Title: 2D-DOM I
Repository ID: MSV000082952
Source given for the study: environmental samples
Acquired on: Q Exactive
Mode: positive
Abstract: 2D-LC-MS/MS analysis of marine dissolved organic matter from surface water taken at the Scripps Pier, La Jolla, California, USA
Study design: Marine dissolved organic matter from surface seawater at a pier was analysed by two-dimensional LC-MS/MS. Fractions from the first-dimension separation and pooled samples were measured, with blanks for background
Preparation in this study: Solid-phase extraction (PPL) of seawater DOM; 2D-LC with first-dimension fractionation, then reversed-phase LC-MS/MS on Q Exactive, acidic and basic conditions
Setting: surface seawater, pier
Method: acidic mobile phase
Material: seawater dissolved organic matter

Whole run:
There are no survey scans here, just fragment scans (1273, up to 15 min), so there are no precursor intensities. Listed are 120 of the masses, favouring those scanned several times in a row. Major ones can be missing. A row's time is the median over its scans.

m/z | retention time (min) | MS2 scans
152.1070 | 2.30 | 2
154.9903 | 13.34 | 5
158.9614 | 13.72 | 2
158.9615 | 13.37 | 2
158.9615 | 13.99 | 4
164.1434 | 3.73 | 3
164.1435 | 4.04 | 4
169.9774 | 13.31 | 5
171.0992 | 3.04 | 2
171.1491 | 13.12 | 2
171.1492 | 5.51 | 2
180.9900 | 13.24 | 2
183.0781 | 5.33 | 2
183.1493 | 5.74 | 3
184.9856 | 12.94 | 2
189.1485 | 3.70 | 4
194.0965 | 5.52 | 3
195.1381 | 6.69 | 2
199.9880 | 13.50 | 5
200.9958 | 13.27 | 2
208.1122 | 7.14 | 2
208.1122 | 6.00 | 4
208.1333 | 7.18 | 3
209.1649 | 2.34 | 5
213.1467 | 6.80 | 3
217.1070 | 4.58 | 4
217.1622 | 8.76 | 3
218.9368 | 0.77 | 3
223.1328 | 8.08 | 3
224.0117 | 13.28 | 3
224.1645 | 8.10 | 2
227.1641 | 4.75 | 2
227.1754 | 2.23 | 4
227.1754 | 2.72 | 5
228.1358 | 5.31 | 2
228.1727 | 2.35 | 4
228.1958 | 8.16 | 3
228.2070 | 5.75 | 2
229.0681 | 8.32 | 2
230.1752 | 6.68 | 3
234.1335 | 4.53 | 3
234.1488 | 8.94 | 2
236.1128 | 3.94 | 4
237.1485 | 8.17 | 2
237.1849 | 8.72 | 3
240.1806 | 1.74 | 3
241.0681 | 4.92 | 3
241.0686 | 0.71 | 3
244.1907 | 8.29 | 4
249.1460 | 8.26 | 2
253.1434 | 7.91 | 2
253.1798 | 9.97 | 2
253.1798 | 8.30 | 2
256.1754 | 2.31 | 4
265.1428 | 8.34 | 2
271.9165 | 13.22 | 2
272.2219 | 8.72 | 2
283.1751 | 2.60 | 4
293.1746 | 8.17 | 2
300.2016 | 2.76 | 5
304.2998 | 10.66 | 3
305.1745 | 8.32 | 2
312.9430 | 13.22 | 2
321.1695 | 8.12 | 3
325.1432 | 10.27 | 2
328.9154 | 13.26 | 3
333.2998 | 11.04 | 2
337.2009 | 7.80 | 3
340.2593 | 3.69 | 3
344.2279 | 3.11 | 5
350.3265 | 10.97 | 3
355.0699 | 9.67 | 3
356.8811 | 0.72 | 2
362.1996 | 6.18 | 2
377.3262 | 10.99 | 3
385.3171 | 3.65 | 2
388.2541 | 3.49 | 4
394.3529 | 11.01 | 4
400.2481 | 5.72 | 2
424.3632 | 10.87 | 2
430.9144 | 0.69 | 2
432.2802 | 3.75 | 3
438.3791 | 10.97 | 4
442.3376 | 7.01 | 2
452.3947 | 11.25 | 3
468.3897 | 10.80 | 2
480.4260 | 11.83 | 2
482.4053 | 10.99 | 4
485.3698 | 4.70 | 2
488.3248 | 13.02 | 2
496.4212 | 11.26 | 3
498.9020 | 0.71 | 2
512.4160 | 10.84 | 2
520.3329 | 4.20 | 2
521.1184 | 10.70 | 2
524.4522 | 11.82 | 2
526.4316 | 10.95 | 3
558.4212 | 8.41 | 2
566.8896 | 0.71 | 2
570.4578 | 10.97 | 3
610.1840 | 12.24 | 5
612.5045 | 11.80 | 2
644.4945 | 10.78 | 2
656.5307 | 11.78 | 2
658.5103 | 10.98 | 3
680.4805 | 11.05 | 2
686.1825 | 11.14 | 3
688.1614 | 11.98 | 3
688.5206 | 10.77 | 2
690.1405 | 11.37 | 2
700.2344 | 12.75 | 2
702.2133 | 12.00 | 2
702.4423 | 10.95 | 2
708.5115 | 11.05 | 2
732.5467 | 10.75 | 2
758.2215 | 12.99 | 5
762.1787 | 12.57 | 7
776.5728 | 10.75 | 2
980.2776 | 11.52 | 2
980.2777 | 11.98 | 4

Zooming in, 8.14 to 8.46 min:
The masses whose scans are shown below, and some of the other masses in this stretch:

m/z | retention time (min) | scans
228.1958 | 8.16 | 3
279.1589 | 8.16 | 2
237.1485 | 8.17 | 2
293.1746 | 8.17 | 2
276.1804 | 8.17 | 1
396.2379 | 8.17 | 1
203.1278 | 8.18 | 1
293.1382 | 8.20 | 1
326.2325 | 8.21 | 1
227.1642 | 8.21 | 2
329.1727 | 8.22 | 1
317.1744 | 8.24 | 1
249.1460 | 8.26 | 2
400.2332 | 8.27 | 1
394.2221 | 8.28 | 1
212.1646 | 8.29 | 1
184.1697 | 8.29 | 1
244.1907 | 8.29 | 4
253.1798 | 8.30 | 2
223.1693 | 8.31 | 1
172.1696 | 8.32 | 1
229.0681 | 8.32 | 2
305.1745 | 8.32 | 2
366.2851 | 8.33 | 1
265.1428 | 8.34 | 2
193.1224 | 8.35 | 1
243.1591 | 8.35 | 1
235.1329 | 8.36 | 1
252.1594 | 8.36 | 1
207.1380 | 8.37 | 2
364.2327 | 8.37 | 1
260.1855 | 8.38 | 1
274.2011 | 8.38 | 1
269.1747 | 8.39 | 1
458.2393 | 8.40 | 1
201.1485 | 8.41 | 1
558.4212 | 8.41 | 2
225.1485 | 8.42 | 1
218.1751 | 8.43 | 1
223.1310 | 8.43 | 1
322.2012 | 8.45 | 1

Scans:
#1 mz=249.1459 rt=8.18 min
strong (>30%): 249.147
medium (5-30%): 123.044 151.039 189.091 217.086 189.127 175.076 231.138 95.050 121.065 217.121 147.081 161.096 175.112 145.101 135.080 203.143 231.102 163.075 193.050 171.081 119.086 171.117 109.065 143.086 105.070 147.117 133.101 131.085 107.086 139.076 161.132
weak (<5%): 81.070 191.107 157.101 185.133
Ion C13H22NaO3+, likely [M+Na]+ of C13H22O3; structure open. This ion alone may not settle the call. Confidence 0.82.
Peak formulas, by exact mass: 249.147 = precursor; 217.121 = C12H18NaO2+ (loss of CH4O); 189.127 = C13H17O+; 175.112 = C12H15O+; 171.117 = C13H15+; 161.132 = C12H17+; 161.096 = C11H13O+; 157.101 = C12H13+; 147.117 = C11H15+; 147.081 = C10H11O+; 145.101 = C11H13+; 143.086 = C11H11+; 139.076 = C8H11O2+; 135.080 = C9H11O+; 133.101 = C10H13+; 131.085 = C10H11+; 123.044 = C7H7O2+; 121.065 = C8H9O+; 119.086 = C9H11+; 109.065 = C7H9O+; 107.086 = C8H11+; 105.070 = C8H9+; 95.050 = C6H7O+; 81.070 = C6H9+

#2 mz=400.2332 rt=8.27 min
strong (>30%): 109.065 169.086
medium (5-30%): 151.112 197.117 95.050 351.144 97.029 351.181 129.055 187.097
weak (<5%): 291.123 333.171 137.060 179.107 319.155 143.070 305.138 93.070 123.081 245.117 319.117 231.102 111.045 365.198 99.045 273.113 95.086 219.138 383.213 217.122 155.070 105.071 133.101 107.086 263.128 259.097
Ion C20H34NO7+, likely [M+NH4]+ of C20H30O7; structure open. Confidence 0.93.
Peak formulas, by exact mass: 351.181 = C19H27O6+; 333.171 = C19H25O5+; 319.155 = C18H23O5+; 197.117 = C11H17O3+; 187.097 = C9H15O4+; 179.107 = C11H15O2+; 169.086 = C9H13O3+; 151.112 = C10H15O+; 137.060 = C8H9O2+; 129.055 = C6H9O3+; 109.065 = C7H9O+; 97.029 = C5H5O2+; 95.050 = C6H7O+

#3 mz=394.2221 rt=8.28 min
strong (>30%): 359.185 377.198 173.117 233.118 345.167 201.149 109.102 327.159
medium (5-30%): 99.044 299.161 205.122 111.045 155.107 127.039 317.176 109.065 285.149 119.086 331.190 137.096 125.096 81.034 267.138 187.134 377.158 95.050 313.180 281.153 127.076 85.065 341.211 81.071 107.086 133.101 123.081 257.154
Best ion formula, uncertain: C21H32NO6+. Confidence 0.86.
Peak formulas, by exact mass: 377.198 = C21H29O6+ (loss of NH3); 359.185 = C21H27O5+ (loss of H2O + NH3); 327.159 = C20H23O4+; 317.176 = C19H25O4+ (loss of C2H7NO2); 313.180 = C20H25O3+; 285.149 = C18H21O3+; 267.138 = C18H19O2+; 257.154 = C17H21O2+; 233.118 = C14H17O3+; 205.122 = C13H17O2+; 201.149 = C11H21O3+; 187.134 = C10H19O3+; 173.117 = C9H17O3+; 155.107 = C9H15O2+; 137.096 = C9H13O+; 133.101 = C10H13+; 127.076 = C7H11O2+; 127.039 = C6H7O3+; 125.096 = C8H13O+; 123.081 = C8H11O+; 119.086 = C9H11+; 111.045 = C6H7O2+; 109.102 = C8H13+; 109.065 = C7H9O+; 107.086 = C8H11+; 99.044 = C5H7O2+; 95.050 = C6H7O+; 85.065 = C5H9O+; 81.071 = C6H9+; 81.034 = C5H5O+

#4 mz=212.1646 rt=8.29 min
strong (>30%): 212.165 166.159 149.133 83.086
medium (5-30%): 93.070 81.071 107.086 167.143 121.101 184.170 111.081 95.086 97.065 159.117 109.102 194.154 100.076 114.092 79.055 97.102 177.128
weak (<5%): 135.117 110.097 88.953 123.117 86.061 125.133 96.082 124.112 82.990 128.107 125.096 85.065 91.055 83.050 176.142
Ion formula C12H22NO2+; adduct and structure open. Confidence 1.00.
Peak formulas, by exact mass: 212.165 = precursor; 194.154 = C12H20NO+ (loss of H2O); 184.170 = C11H22NO+ (loss of CO); 177.128 = C12H17O+ (loss of H2O + NH3); 167.143 = C11H19O+ (loss of CH3NO); 166.159 = C11H20N+ (loss of CH2O2); 159.117 = C12H15+ (loss of 2 H2O + NH3); 149.133 = C11H17+ (loss of CH5NO2); 135.117 = C10H15+ (loss of C2H7NO2); 125.133 = C9H17+ (loss of C3H5NO2); 124.112 = C8H14N+ (loss of C4H8O2); 123.117 = C9H15+ (loss of C3H7NO2); 121.101 = C9H13+ (loss of C3H9NO2); 114.092 = C6H12NO+ (loss of C6H10O); 111.081 = C7H11O+; 110.097 = C7H12N+; 109.102 = C8H13+; 107.086 = C8H11+; 100.076 = C5H10NO+; 97.102 = C7H13+; 97.065 = C6H9O+; 96.082 = C6H10N+; 95.086 = C7H11+; 93.070 = C7H9+; 86.061 = C4H8NO+; 83.086 = C6H11+; 81.071 = C6H9+; 79.055 = C6H7+

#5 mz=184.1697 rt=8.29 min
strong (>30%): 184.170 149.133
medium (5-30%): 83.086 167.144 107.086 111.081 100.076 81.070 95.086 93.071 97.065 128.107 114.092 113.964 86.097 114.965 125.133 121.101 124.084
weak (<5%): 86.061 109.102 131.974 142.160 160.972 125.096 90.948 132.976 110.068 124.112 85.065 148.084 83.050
Ion formula C11H22NO+; adduct and structure open. Confidence 1.00.
Possible structures for C11H23NO2 [M+H-H2O]+ (probability): 3-hydroxyundecanamide, CCCCCCCCC(O)CC(N)=O 5%; none of these 95%
Peak formulas, by exact mass: 184.170 = precursor; 167.144 = C11H19O+ (loss of NH3); 149.133 = C11H17+ (loss of H2O + NH3); 142.160 = C9H20N+ (loss of C2H2O); 128.107 = C7H14NO+ (loss of C4H8); 125.133 = C9H17+ (loss of C2H5NO); 125.096 = C8H13O+ (loss of C3H9N); 124.112 = C8H14N+ (loss of C3H8O); 121.101 = C9H13+; 114.092 = C6H12NO+ (loss of C5H10); 111.081 = C7H11O+ (loss of C4H11N); 109.102 = C8H13+ (loss of C3H9NO); 107.086 = C8H11+; 100.076 = C5H10NO+ (loss of C6H12); 97.065 = C6H9O+ (loss of C5H13N); 95.086 = C7H11+ (loss of C4H11NO); 93.071 = C7H9+; 86.097 = C5H12N+ (loss of C6H10O); 86.061 = C4H8NO+ (loss of C7H14); 85.065 = C5H9O+ (loss of C6H13N); 83.086 = C6H11+; 83.050 = C5H7O+; 81.070 = C6H9+

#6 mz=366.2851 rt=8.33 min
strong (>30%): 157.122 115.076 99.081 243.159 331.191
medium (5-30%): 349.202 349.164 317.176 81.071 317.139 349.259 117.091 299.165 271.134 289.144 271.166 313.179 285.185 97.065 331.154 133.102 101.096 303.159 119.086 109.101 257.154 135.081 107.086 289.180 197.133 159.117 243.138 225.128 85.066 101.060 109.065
Ion C18H40NO6+, likely [M+NH4]+ of C18H36O6; structure open.

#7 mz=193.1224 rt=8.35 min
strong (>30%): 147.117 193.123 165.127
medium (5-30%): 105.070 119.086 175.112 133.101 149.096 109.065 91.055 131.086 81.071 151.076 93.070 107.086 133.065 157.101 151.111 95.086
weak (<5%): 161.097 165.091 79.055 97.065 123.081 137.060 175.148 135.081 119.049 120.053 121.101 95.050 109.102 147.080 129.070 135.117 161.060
Ion formula C12H17O2+; adduct and structure open. Confidence 1.00.
Peak formulas, by exact mass: 193.123 = precursor; 175.112 = C12H15O+ (loss of H2O); 165.127 = C11H17O+ (loss of CO); 165.091 = C10H13O2+ (loss of C2H4); 161.097 = C11H13O+ (loss of CH4O); 157.101 = C12H13+ (loss of 2 H2O); 151.111 = C10H15O+ (loss of C2H2O); 151.076 = C9H11O2+ (loss of C3H6); 149.096 = C10H13O+ (loss of C2H4O); 147.117 = C11H15+ (loss of CH2O2); 133.101 = C10H13+ (loss of C2H4O2); 133.065 = C9H9O+ (loss of C3H8O); 131.086 = C10H11+ (loss of C2H6O2); 123.081 = C8H11O+ (loss of C4H6O); 119.086 = C9H11+ (loss of C3H6O2); 109.065 = C7H9O+ (loss of C5H8O); 107.086 = C8H11+ (loss of C4H6O2); 105.070 = C8H9+ (loss of C4H8O2); 97.065 = C6H9O+ (loss of C6H8O); 95.086 = C7H11+ (loss of C5H6O2); 93.070 = C7H9+; 91.055 = C7H7+; 81.071 = C6H9+; 79.055 = C6H7+

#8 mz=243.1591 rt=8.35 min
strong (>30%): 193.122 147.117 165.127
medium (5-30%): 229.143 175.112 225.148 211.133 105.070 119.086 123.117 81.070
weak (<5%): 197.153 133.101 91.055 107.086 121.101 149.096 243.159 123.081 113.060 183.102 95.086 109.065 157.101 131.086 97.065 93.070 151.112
Ion formula C13H23O4+; adduct and structure open. Confidence 1.00.
Peak formulas, by exact mass: 243.159 = precursor; 229.143 = C12H21O4+ (loss of CH2); 225.148 = C13H21O3+ (loss of H2O); 211.133 = C12H19O3+ (loss of CH4O); 197.153 = C12H21O2+ (loss of CH2O2); 193.122 = C12H17O2+; 175.112 = C12H15O+; 165.127 = C11H17O+ (loss of C2H6O3); 147.117 = C11H15+; 133.101 = C10H13+; 123.117 = C9H15+; 119.086 = C9H11+; 105.070 = C8H9+; 91.055 = C7H7+; 81.070 = C6H9+

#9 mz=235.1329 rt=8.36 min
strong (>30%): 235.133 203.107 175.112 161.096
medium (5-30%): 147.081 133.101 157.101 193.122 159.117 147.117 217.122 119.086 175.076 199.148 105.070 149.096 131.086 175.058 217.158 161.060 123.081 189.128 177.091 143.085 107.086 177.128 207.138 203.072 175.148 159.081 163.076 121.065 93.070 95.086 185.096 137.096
Ion formula C14H19O3+; adduct and structure open. Confidence 1.00.
Peak formulas, by exact mass: 235.133 = precursor; 217.122 = C14H17O2+ (loss of H2O); 207.138 = C13H19O2+ (loss of CO); 203.107 = C13H15O2+ (loss of CH4O); 193.122 = C12H17O2+ (loss of C2H2O); 189.128 = C13H17O+ (loss of CH2O2); 185.096 = C13H13O+; 177.128 = C12H17O+ (loss of C2H2O2); 177.091 = C11H13O2+ (loss of C3H6O); 175.112 = C12H15O+ (loss of C2H4O2); 175.076 = C11H11O2+ (loss of C3H8O); 163.076 = C10H11O2+ (loss of C4H8O); 161.096 = C11H13O+ (loss of C3H6O2); 161.060 = C10H9O2+ (loss of C4H10O); 159.117 = C12H15+ (loss of C2H4O3); 159.081 = C11H11O+ (loss of C3H8O2); 157.101 = C12H13+ (loss of C2H6O3); 149.096 = C10H13O+ (loss of C4H6O2); 147.117 = C11H15+ (loss of C3H4O3); 147.081 = C10H11O+ (loss of C4H8O2); 143.085 = C11H11+ (loss of C3H8O3); 137.096 = C9H13O+ (loss of C5H6O2); 133.101 = C10H13+; 131.086 = C10H11+; 123.081 = C8H11O+; 121.065 = C8H9O+; 119.086 = C9H11+; 107.086 = C8H11+; 105.070 = C8H9+; 95.086 = C7H11+; 93.070 = C7H9+

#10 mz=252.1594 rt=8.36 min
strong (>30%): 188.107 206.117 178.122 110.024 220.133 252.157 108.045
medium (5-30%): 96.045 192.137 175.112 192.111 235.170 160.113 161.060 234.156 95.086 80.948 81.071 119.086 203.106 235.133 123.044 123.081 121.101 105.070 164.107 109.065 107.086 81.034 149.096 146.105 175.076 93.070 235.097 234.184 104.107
Ion C14H22NO3+, likely [M+H]+ of C14H21NO3; structure open. Confidence 0.77.
Peak formulas, by exact mass: 235.133 = C14H19O3+ (loss of NH3); 206.117 = C12H16NO2+ (loss of C2H6O); 188.107 = C12H14NO+; 178.122 = C11H16NO+ (loss of C3H6O2); 175.112 = C12H15O+ (loss of C2H7NO2); 175.076 = C11H11O2+; 164.107 = C10H14NO+ (loss of C4H8O2); 160.113 = C11H14N+ (loss of C3H8O3); 149.096 = C10H13O+; 123.081 = C8H11O+; 123.044 = C7H7O2+; 121.101 = C9H13+; 119.086 = C9H11+; 110.024 = C5H4NO2+; 109.065 = C7H9O+; 108.045 = C6H6NO+; 107.086 = C8H11+; 105.070 = C8H9+; 104.107 = C5H14NO+; 96.045 = C5H6NO+; 95.086 = C7H11+; 93.070 = C7H9+; 81.071 = C6H9+; 81.034 = C5H5O+

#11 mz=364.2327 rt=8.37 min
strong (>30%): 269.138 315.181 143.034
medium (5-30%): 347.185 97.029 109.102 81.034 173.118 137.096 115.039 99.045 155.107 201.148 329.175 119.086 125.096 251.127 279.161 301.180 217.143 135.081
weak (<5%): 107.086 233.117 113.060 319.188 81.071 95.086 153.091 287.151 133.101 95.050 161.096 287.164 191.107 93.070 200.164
Best ion formula, uncertain: C17H34NO7+. Confidence 0.65.
Peak formulas, by exact mass: 315.181 = C16H27O6+; 279.161 = C16H23O4+; 269.138 = C14H21O5+; 233.117 = C14H17O3+; 201.148 = C11H21O3+; 173.118 = C9H17O3+; 155.107 = C9H15O2+; 153.091 = C9H13O2+; 143.034 = C6H7O4+; 137.096 = C9H13O+; 135.081 = C9H11O+; 125.096 = C8H13O+; 119.086 = C9H11+; 115.039 = C5H7O3+; 113.060 = C6H9O2+; 109.102 = C8H13+; 107.086 = C8H11+; 99.045 = C5H7O2+; 97.029 = C5H5O2+; 95.086 = C7H11+; 81.071 = C6H9+; 81.034 = C5H5O+

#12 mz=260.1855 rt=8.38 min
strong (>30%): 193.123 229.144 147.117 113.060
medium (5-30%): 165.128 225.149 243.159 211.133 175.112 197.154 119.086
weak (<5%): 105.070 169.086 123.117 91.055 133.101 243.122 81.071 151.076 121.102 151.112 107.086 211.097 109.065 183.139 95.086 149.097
Ion formula C13H26NO4+; adduct and structure open. Confidence 1.00.
Peak formulas, by exact mass: 243.159 = C13H23O4+ (loss of NH3); 229.144 = C12H21O4+ (loss of CH5N); 225.149 = C13H21O3+ (loss of H2O + NH3); 211.133 = C12H19O3+; 197.154 = C12H21O2+ (loss of CH5NO2); 193.123 = C12H17O2+; 175.112 = C12H15O+; 165.128 = C11H17O+; 147.117 = C11H15+; 119.086 = C9H11+; 113.060 = C6H9O2+; 105.070 = C8H9+

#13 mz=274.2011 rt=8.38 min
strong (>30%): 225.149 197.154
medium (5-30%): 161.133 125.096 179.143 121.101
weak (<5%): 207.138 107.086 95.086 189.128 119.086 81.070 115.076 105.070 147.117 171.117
Ion formula C14H28NO4+; adduct and structure open. Confidence 1.00.
Peak formulas, by exact mass: 225.149 = C13H21O3+; 207.138 = C13H19O2+; 197.154 = C12H21O2+ (loss of C2H7NO2); 179.143 = C12H19O+; 161.133 = C12H17+; 125.096 = C8H13O+; 121.101 = C9H13+; 107.086 = C8H11+

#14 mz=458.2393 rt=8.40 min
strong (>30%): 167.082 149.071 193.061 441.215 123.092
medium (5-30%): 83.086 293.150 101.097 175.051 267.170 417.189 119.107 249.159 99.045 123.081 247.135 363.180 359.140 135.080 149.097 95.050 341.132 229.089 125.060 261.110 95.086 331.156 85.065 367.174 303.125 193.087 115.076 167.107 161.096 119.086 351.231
Mass differences fit NH3 to 441.215. Small ions: 167.082 C8H11N2O2+, 149.097 C10H13O+, 135.080 C9H11O+, 125.060 C7H9O2+, 123.092 C7H11N2+, 119.107 C6H15O2+, 119.086 C9H11+, 101.097 C6H13O+, 99.045 C5H7O2+, 95.086 C7H11+, 85.065 C5H9O+, 83.086 C6H11+. Candidate ion formulas, none certain: C23H32N5O5+, score 0.33.

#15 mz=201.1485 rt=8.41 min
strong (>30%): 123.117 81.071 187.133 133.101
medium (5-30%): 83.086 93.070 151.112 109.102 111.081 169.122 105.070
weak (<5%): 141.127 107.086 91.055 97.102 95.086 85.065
Ion formula C11H21O3+; adduct and structure open. Confidence 1.00.
Peak formulas, by exact mass: 187.133 = C10H19O3+ (loss of CH2); 169.122 = C10H17O2+ (loss of CH4O); 151.112 = C10H15O+; 141.127 = C9H17O+ (loss of C2H4O2); 133.101 = C10H13+; 123.117 = C9H15+ (loss of C2H6O3); 111.081 = C7H11O+ (loss of C4H10O2); 109.102 = C8H13+ (loss of C3H8O3); 107.086 = C8H11+; 105.070 = C8H9+; 93.070 = C7H9+; 91.055 = C7H7+; 83.086 = C6H11+; 81.071 = C6H9+

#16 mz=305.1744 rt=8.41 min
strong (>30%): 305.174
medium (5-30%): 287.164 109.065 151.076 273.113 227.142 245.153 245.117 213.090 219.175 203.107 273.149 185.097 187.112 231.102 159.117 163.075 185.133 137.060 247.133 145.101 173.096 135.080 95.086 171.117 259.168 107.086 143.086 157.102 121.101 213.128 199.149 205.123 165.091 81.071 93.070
Ion formula C18H25O4+; adduct and structure open. Confidence 0.93.
Peak formulas, by exact mass: 305.174 = precursor; 273.149 = C17H21O3+ (loss of CH4O); 247.133 = C15H19O3+ (loss of C3H6O); 245.153 = C16H21O2+ (loss of C2H4O2); 245.117 = C15H17O3+ (loss of C3H8O); 231.102 = C14H15O3+ (loss of C4H10O); 219.175 = C15H23O+ (loss of C3H2O3); 213.128 = C15H17O+ (loss of C3H8O3); 205.123 = C13H17O2+; 203.107 = C13H15O2+; 199.149 = C15H19+; 187.112 = C13H15O+; 185.133 = C14H17+; 185.097 = C13H13O+; 173.096 = C12H13O+; 171.117 = C13H15+; 165.091 = C10H13O2+; 163.075 = C10H11O2+; 159.117 = C12H15+; 157.102 = C12H13+; 151.076 = C9H11O2+; 145.101 = C11H13+; 143.086 = C11H11+; 137.060 = C8H9O2+; 135.080 = C9H11O+; 121.101 = C9H13+; 109.065 = C7H9O+; 107.086 = C8H11+; 95.086 = C7H11+; 93.070 = C7H9+; 81.071 = C6H9+

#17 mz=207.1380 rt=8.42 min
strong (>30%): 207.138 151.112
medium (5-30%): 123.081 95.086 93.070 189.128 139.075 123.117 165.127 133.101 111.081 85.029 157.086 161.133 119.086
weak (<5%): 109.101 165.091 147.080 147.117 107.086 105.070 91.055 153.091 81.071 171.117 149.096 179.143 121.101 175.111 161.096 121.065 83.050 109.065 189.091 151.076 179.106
Ion formula C13H19O2+; adduct and structure open. Confidence 1.00.
Peak formulas, by exact mass: 207.138 = precursor; 189.128 = C13H17O+ (loss of H2O); 179.143 = C12H19O+ (loss of CO); 175.111 = C12H15O+ (loss of CH4O); 171.117 = C13H15+ (loss of 2 H2O); 165.127 = C11H17O+ (loss of C2H2O); 165.091 = C10H13O2+ (loss of C3H6); 161.133 = C12H17+ (loss of CH2O2); 161.096 = C11H13O+ (loss of C2H6O); 153.091 = C9H13O2+ (loss of C4H6); 151.112 = C10H15O+ (loss of C3H4O); 149.096 = C10H13O+ (loss of C3H6O); 147.117 = C11H15+ (loss of C2H4O2); 147.080 = C10H11O+ (loss of C3H8O); 139.075 = C8H11O2+ (loss of C5H8); 133.101 = C10H13+ (loss of C3H6O2); 123.117 = C9H15+ (loss of C4H4O2); 123.081 = C8H11O+ (loss of C5H8O); 121.101 = C9H13+ (loss of C4H6O2); 121.065 = C8H9O+ (loss of C5H10O); 119.086 = C9H11+ (loss of C4H8O2); 111.081 = C7H11O+ (loss of C6H8O); 109.101 = C8H13+ (loss of C5H6O2); 109.065 = C7H9O+ (loss of C6H10O); 107.086 = C8H11+; 105.070 = C8H9+; 95.086 = C7H11+; 93.070 = C7H9+; 91.055 = C7H7+; 85.029 = C4H5O2+; 83.050 = C5H7O+; 81.071 = C6H9+

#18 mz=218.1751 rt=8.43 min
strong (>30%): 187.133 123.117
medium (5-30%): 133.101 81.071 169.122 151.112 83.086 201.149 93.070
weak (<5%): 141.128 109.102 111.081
Ion formula C11H24NO3+; adduct and structure open. Confidence 1.00. Likely class: Fatty Acyls.
Peak formulas, by exact mass: 201.149 = C11H21O3+ (loss of NH3); 187.133 = C10H19O3+ (loss of CH5N); 169.122 = C10H17O2+; 151.112 = C10H15O+; 141.128 = C9H17O+ (loss of C2H7NO2); 133.101 = C10H13+; 123.117 = C9H15+; 109.102 = C8H13+; 93.070 = C7H9+; 83.086 = C6H11+; 81.071 = C6H9+

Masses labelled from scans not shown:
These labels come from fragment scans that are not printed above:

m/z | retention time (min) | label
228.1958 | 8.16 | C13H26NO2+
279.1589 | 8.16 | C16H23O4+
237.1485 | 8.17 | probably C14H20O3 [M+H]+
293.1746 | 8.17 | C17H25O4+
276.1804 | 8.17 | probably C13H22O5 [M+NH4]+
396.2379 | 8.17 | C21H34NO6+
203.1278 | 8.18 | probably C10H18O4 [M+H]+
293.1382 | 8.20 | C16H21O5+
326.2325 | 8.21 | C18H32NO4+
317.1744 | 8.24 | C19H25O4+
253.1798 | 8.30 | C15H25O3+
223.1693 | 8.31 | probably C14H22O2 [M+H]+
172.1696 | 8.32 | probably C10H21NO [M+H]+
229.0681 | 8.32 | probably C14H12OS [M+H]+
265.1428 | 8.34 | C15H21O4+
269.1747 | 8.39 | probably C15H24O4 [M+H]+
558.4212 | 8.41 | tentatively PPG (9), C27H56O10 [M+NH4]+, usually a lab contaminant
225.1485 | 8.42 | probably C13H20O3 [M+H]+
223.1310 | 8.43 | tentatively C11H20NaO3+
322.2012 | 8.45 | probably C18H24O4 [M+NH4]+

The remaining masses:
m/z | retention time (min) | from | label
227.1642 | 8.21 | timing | probably [M+H]+ of the molecule that gives 249.1460 (C13H22O3)
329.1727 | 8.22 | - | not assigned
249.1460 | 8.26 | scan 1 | probably C13H22O3 [M+Na]+
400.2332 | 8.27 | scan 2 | probably C20H30O7 [M+NH4]+
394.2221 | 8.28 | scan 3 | tentatively C21H32NO6+
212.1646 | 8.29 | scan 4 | C12H22NO2+
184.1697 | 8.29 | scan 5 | C11H22NO+
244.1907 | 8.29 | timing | probably [M+NH4]+ of the molecule that gives 249.1460 (C13H22O3)
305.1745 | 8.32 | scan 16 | C18H25O4+
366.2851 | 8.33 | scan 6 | probably C18H36O6 [M+NH4]+
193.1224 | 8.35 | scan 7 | C12H17O2+
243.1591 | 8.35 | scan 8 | C13H23O4+
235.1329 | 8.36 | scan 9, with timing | probably [M+H-NH3]+ of the molecule that gives 252.1594 (C14H21NO3)
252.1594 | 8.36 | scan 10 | probably C14H21NO3 [M+H]+
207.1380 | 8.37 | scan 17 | C13H19O2+
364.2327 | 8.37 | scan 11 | tentatively C17H34NO7+
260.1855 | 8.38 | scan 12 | C13H26NO4+
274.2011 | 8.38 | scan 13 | C14H28NO4+
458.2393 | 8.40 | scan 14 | not assigned
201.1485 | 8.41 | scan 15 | C11H21O3+
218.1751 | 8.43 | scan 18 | C11H24NO3+

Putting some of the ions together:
- At 8.26 min, 3 masses probably come from one molecule, C13H22O3: 249.1460 [M+Na]+, 227.1642 [M+H]+ and 244.1907 [M+NH4]+.
- At 8.36 min, 2 masses probably come from one molecule, C14H21NO3: 252.1594 [M+H]+ and 235.1329 [M+H-NH3]+.